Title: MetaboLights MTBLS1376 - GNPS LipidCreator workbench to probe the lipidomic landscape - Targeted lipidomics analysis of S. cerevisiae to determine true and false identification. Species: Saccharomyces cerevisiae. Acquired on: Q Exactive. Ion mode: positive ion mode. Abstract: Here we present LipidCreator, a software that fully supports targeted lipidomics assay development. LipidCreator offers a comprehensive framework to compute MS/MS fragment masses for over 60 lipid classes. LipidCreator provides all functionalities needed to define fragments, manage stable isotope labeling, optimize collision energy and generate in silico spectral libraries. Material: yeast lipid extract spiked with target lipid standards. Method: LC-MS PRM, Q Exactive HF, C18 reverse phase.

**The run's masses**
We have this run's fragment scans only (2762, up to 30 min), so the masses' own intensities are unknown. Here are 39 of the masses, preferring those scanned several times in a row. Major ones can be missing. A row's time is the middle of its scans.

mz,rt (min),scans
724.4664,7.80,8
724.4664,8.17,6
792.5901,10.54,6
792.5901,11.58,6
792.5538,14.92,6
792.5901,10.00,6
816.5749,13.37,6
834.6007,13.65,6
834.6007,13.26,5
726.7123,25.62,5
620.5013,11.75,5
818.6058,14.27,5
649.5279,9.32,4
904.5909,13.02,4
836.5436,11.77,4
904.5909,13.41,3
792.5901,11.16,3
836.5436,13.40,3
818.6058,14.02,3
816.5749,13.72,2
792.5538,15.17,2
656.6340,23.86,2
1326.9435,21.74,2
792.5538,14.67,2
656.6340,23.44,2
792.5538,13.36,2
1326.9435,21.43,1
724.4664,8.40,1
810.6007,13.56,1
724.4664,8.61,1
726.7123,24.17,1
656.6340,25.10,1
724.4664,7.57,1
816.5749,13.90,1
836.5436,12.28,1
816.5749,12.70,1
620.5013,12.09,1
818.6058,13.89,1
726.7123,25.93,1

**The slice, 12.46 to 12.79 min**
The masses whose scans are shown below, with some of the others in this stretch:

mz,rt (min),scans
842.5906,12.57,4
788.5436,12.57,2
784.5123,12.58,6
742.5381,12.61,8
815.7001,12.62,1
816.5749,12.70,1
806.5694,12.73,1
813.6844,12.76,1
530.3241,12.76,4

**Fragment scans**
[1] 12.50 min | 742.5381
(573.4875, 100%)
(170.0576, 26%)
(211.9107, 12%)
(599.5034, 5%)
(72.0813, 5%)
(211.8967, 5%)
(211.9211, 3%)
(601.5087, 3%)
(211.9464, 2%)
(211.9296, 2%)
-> Ion C41H77NO8P+, likely [M+H]+ of C41H76NO8P; structure open. Confidence 0.98. Likely class: Glycerophospholipids.
Peak formulas, by exact mass:
- 599.5034 = C39H67O4+
- 573.4875 = C37H65O4+
- 170.0576 = C4H13NO4P+
- 72.0813 = C4H10N+
Possible structures for C41H76NO8P [M+H]+ (probability):
- CCCCCC=CCC=CCCCCCCCC(=O)OCC(COP(=O)(O)OCCN(C)C)OC(=O)CCCCCCCC=CCCCCCC: 7%
- CCCCCC=CCC=CCCCCCCCC(=O)OC(COC(=O)CCCCCCCC=CCCCCCC)COP(=O)(O)OCCN(C)C: 7%
- none of these: 86%

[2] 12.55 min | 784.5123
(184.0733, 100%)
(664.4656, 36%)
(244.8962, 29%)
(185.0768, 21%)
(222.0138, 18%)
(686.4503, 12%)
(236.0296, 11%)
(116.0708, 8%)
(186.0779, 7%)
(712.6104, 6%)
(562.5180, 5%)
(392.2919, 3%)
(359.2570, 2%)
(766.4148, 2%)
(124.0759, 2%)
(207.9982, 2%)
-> Likely the lipid PS 36:4 (C42H74NO10P, [M+H]+). Confidence 0.87.
Peak formulas, by exact mass:
- 184.0733 = C5H15NO4P+
- 116.0708 = C5H10NO2+

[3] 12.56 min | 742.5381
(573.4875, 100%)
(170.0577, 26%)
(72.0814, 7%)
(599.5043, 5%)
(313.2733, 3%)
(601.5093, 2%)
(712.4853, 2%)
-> Ion C41H77NO8P+, likely [M+H]+ of C41H76NO8P; structure open. Confidence 0.99. Likely class: Glycerophospholipids.
Peak formulas, by exact mass:
- 599.5043 = C39H67O4+
- 573.4875 = C37H65O4+
- 170.0577 = C4H13NO4P+
- 72.0814 = C4H10N+
Possible structures for C41H76NO8P [M+H]+ (probability):
- CCCCCC=CCC=CCC=CCCCCC(=O)OCC(COP(=O)(O)OCCN(C)C)OC(=O)CCCCCCCCCCCCCCC: 9%
- CCCCCC=CCC=CCCCCCCCC(=O)OC(COC(=O)CCCCCCCC=CCCCCCC)COP(=O)(O)OCCN(C)C: 6%
- CCCCC=CCCCCCCCC(=O)OC(COC(=O)CCCCCCCCCC=CCC=CCCCCC)COP(=O)(O)OCCN(C)C: 3%
- none of these: 82%

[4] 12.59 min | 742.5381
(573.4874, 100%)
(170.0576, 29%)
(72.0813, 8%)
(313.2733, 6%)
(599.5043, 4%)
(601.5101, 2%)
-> Ion C41H77NO8P+, likely [M+H]+ of C41H76NO8P; structure open. Confidence 0.99.
Peak formulas, by exact mass:
- 573.4874 = C37H65O4+
- 313.2733 = C19H37O3+
- 170.0576 = C4H13NO4P+
- 72.0813 = C4H10N+
Possible structures for C41H76NO8P [M+H]+ (probability):
- CCCCCC=CCC=CCC=CCCCCC(=O)OCC(COP(=O)(O)OCCN(C)C)OC(=O)CCCCCCCCCCCCCCC: 9%
- CCCCCC=CCC=CCCCCCCCC(=O)OC(COC(=O)CCCCCCCC=CCCCCCC)COP(=O)(O)OCCN(C)C: 6%
- CCCCC=CCCCCCCCC(=O)OC(COC(=O)CCCCCCCCCC=CCC=CCCCCC)COP(=O)(O)OCCN(C)C: 3%
- none of these: 82%

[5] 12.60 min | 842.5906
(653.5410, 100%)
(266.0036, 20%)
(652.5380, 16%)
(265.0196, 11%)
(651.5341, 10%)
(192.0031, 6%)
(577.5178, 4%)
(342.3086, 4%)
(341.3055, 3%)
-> Tentative composition C46H85NO10P+. A better scan would help confirm this. Confidence 0.70.

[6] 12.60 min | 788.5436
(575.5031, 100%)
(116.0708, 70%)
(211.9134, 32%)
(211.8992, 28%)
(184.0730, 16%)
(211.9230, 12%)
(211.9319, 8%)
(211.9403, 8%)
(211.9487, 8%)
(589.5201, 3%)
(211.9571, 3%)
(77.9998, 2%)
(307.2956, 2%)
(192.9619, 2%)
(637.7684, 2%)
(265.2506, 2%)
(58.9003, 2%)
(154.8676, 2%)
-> Ion C42H79NO10P+, likely [M+H]+ of C42H78NO10P; structure open. Confidence 0.89.
Peak formulas, by exact mass:
- 575.5031 = C37H67O4+
- 184.0730 = C5H15NO4P+
- 116.0708 = C5H10NO2+
Possible structures for C42H78NO10P [M+H]+ (probability):
- CCCCCC=CCC=CCCCCCCCC(=O)OC(COC(=O)CCCCCCCCCCCCCCC)COP(=O)(O)OCCNC(C)C(=O)O: 25%
- none of these: 75%

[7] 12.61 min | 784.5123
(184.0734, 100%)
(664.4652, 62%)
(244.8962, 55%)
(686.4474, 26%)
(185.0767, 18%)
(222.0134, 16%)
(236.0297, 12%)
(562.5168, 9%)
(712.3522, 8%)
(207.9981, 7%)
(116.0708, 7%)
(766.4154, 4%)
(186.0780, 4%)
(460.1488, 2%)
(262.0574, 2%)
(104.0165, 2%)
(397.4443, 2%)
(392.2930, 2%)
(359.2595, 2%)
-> Likely the lipid PS 36:4 (C42H74NO10P, [M+H]+).

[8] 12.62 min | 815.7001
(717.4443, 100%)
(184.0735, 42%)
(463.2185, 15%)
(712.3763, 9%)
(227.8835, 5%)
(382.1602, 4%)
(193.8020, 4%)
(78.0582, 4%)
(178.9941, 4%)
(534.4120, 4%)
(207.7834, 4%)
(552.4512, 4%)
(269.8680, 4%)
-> Tentative composition C47H96N2O6P+. Much of the strong signal is not assigned to this ion.

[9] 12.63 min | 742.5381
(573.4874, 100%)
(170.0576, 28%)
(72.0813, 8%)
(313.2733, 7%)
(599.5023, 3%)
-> Ion C41H77NO8P+, likely [M+H]+ of C41H76NO8P; structure open. Confidence 0.99. Likely class: Glycerophospholipids.
Peak formulas, by exact mass:
- 573.4874 = C37H65O4+
- 313.2733 = C19H37O3+
- 170.0576 = C4H13NO4P+
- 72.0813 = C4H10N+
Possible structures for C41H76NO8P [M+H]+ (probability):
- CCCCCC=CCC=CCC=CCCCCC(=O)OCC(COP(=O)(O)OCCN(C)C)OC(=O)CCCCCCCCCCCCCCC: 9%
- CCCCCC=CCC=CCCCCCCCC(=O)OC(COC(=O)CCCCCCCC=CCCCCCC)COP(=O)(O)OCCN(C)C: 6%
- CCCCC=CCCCCCCCC(=O)OC(COC(=O)CCCCCCCCCC=CCC=CCCCCC)COP(=O)(O)OCCN(C)C: 3%
- none of these: 82%

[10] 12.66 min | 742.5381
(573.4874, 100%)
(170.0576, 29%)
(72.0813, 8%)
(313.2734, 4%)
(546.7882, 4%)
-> Ion C41H77NO8P+, likely [M+H]+ of C41H76NO8P; structure open. Confidence 0.99. Likely class: Glycerophospholipids.
Peak formulas, by exact mass:
- 573.4874 = C37H65O4+
- 313.2734 = C19H37O3+
- 170.0576 = C4H13NO4P+
- 72.0813 = C4H10N+
Possible structures for C41H76NO8P [M+H]+ (probability):
- CCCCCC=CCC=CCC=CCCCCC(=O)OCC(COP(=O)(O)OCCN(C)C)OC(=O)CCCCCCCCCCCCCCC: 9%
- CCCCCC=CCC=CCCCCCCCC(=O)OC(COC(=O)CCCCCCCC=CCCCCCC)COP(=O)(O)OCCN(C)C: 6%
- CCCCC=CCCCCCCCC(=O)OC(COC(=O)CCCCCCCCCC=CCC=CCCCCC)COP(=O)(O)OCCN(C)C: 3%
- none of these: 82%

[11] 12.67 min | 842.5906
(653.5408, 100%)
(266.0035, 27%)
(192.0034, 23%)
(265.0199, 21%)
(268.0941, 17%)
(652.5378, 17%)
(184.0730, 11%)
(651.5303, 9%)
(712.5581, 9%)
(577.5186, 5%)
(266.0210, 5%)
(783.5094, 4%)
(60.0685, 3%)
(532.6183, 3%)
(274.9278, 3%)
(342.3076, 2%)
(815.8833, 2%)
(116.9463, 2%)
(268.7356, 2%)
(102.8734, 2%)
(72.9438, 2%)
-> Tentatively the lipid PC 38:4;O2 (C46H84NO10P, [M+H]+). A better scan would help confirm this. Confidence 0.66.
Peak formulas, by exact mass:
- 577.5186 = C37H69O4+
- 268.0941 = C9H19NO6P+
- 184.0730 = C5H15NO4P+

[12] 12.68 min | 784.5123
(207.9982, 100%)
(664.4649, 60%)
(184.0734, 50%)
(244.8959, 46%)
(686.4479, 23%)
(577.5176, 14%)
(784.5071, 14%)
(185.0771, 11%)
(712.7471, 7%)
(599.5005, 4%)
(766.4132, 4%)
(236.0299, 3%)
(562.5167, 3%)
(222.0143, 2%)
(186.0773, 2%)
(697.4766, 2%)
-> Tentative composition C40H76NNaO10P+. Confidence 0.63. Likely class: Glycerophospholipids.
Peak formulas, by exact mass:
- 784.5071 = precursor
- 599.5005 = C37H68NaO4+
- 577.5176 = C35H70NaO4+
- 207.9982 = C3H8NNaO6P+

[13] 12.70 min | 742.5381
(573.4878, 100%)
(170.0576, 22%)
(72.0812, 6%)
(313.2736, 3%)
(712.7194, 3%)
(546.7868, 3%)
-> Ion C41H77NO8P+, likely [M+H]+ of C41H76NO8P; structure open. Confidence 0.98. Likely class: Glycerophospholipids.
Peak formulas, by exact mass:
- 573.4878 = C37H65O4+
- 170.0576 = C4H13NO4P+
- 72.0812 = C4H10N+
Possible structures for C41H76NO8P [M+H]+ (probability):
- CCCCCC=CCC=CCC=CCCCCC(=O)OCC(COP(=O)(O)OCCN(C)C)OC(=O)CCCCCCCCCCCCCCC: 9%
- CCCCCC=CCC=CCCCCCCCC(=O)OC(COC(=O)CCCCCCCC=CCCCCCC)COP(=O)(O)OCCN(C)C: 6%
- CCCCC=CCCCCCCCC(=O)OC(COC(=O)CCCCCCCCCC=CCC=CCCCCC)COP(=O)(O)OCCN(C)C: 3%
- none of these: 82%

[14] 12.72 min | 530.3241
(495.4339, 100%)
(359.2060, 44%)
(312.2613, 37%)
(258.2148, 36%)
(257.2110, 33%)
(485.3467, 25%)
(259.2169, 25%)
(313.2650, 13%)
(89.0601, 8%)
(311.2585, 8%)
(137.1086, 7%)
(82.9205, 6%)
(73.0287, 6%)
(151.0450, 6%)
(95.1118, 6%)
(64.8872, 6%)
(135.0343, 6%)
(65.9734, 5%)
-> By mass alone: 89.0601 C4H9O2+, 73.0287 C3H5O2+.

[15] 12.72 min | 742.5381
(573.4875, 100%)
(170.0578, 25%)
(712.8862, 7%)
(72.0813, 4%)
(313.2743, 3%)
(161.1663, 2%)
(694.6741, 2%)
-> Ion C41H77NO8P+, likely [M+H]+ of C41H76NO8P; structure open. Confidence 0.97. Likely class: Glycerophospholipids.
Peak formulas, by exact mass:
- 573.4875 = C37H65O4+
- 170.0578 = C4H13NO4P+
- 72.0813 = C4H10N+
Possible structures for C41H76NO8P [M+H]+ (probability):
- CCCCCC=CCC=CCC=CCCCCC(=O)OCC(COP(=O)(O)OCCN(C)C)OC(=O)CCCCCCCCCCCCCCC: 9%
- CCCCCC=CCC=CCCCCCCCC(=O)OC(COC(=O)CCCCCCCC=CCCCCCC)COP(=O)(O)OCCN(C)C: 6%
- CCCCC=CCCCCCCCC(=O)OC(COC(=O)CCCCCCCCCC=CCC=CCCCCC)COP(=O)(O)OCCN(C)C: 3%
- none of these: 82%

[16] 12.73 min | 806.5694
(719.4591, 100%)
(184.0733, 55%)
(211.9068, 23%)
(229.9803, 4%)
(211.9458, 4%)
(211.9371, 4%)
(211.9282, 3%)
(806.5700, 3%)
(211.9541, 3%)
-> Lipid: PC 38:6 (C46H80NO8P, [M+H]+). Sum composition; the individual chains are not resolved.
Peak formulas, by exact mass:
- 806.5700 = precursor
- 184.0733 = C5H15NO4P+

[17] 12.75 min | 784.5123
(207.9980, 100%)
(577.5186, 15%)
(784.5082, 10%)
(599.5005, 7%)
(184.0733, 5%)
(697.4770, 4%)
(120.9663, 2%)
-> Tentative composition C42H75NO10P+. Confidence 0.87. Likely class: Glycerophospholipids.
Peak formulas, by exact mass:
- 784.5082 = precursor
- 577.5186 = C37H69O4+
- 184.0733 = C5H15NO4P+

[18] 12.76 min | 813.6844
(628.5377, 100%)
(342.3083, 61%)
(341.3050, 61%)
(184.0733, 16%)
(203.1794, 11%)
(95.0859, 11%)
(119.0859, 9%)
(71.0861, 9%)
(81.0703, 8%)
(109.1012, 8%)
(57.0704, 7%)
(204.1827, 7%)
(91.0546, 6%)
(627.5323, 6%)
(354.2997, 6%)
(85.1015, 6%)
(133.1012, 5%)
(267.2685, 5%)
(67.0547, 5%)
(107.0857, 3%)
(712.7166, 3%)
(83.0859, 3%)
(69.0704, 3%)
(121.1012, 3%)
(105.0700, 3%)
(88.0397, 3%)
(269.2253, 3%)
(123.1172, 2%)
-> The ion is C47H94N2O6P+. A better scan would help confirm this.

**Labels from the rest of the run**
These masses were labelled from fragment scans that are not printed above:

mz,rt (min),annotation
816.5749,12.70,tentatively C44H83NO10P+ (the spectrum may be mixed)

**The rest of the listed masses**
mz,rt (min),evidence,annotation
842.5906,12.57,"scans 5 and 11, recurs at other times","tentatively PC 38:4;O2, C46H84NO10P [M+H]+ (perhaps background, or a peak's tail)"
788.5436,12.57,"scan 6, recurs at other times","probably C42H78NO10P [M+H]+ (perhaps background, or a peak's tail)"
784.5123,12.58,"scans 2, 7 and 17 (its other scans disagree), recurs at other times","likely PS 36:4, C42H74NO10P [M+H]+ (perhaps background, or a peak's tail)"
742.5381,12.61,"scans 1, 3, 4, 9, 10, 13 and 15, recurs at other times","probably C41H76NO8P [M+H]+ (perhaps background, or a peak's tail)"
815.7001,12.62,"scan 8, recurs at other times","tentatively C47H96N2O6P+ (the spectrum may be mixed) (perhaps background, or a peak's tail)"
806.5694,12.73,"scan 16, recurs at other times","PC 38:6, C46H80NO8P [M+H]+ (perhaps background, or a peak's tail)"
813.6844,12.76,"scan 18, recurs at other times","probably C47H94N2O6P+ (perhaps background, or a peak's tail)"
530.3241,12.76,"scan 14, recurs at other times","unassigned (perhaps background, or a peak's tail)"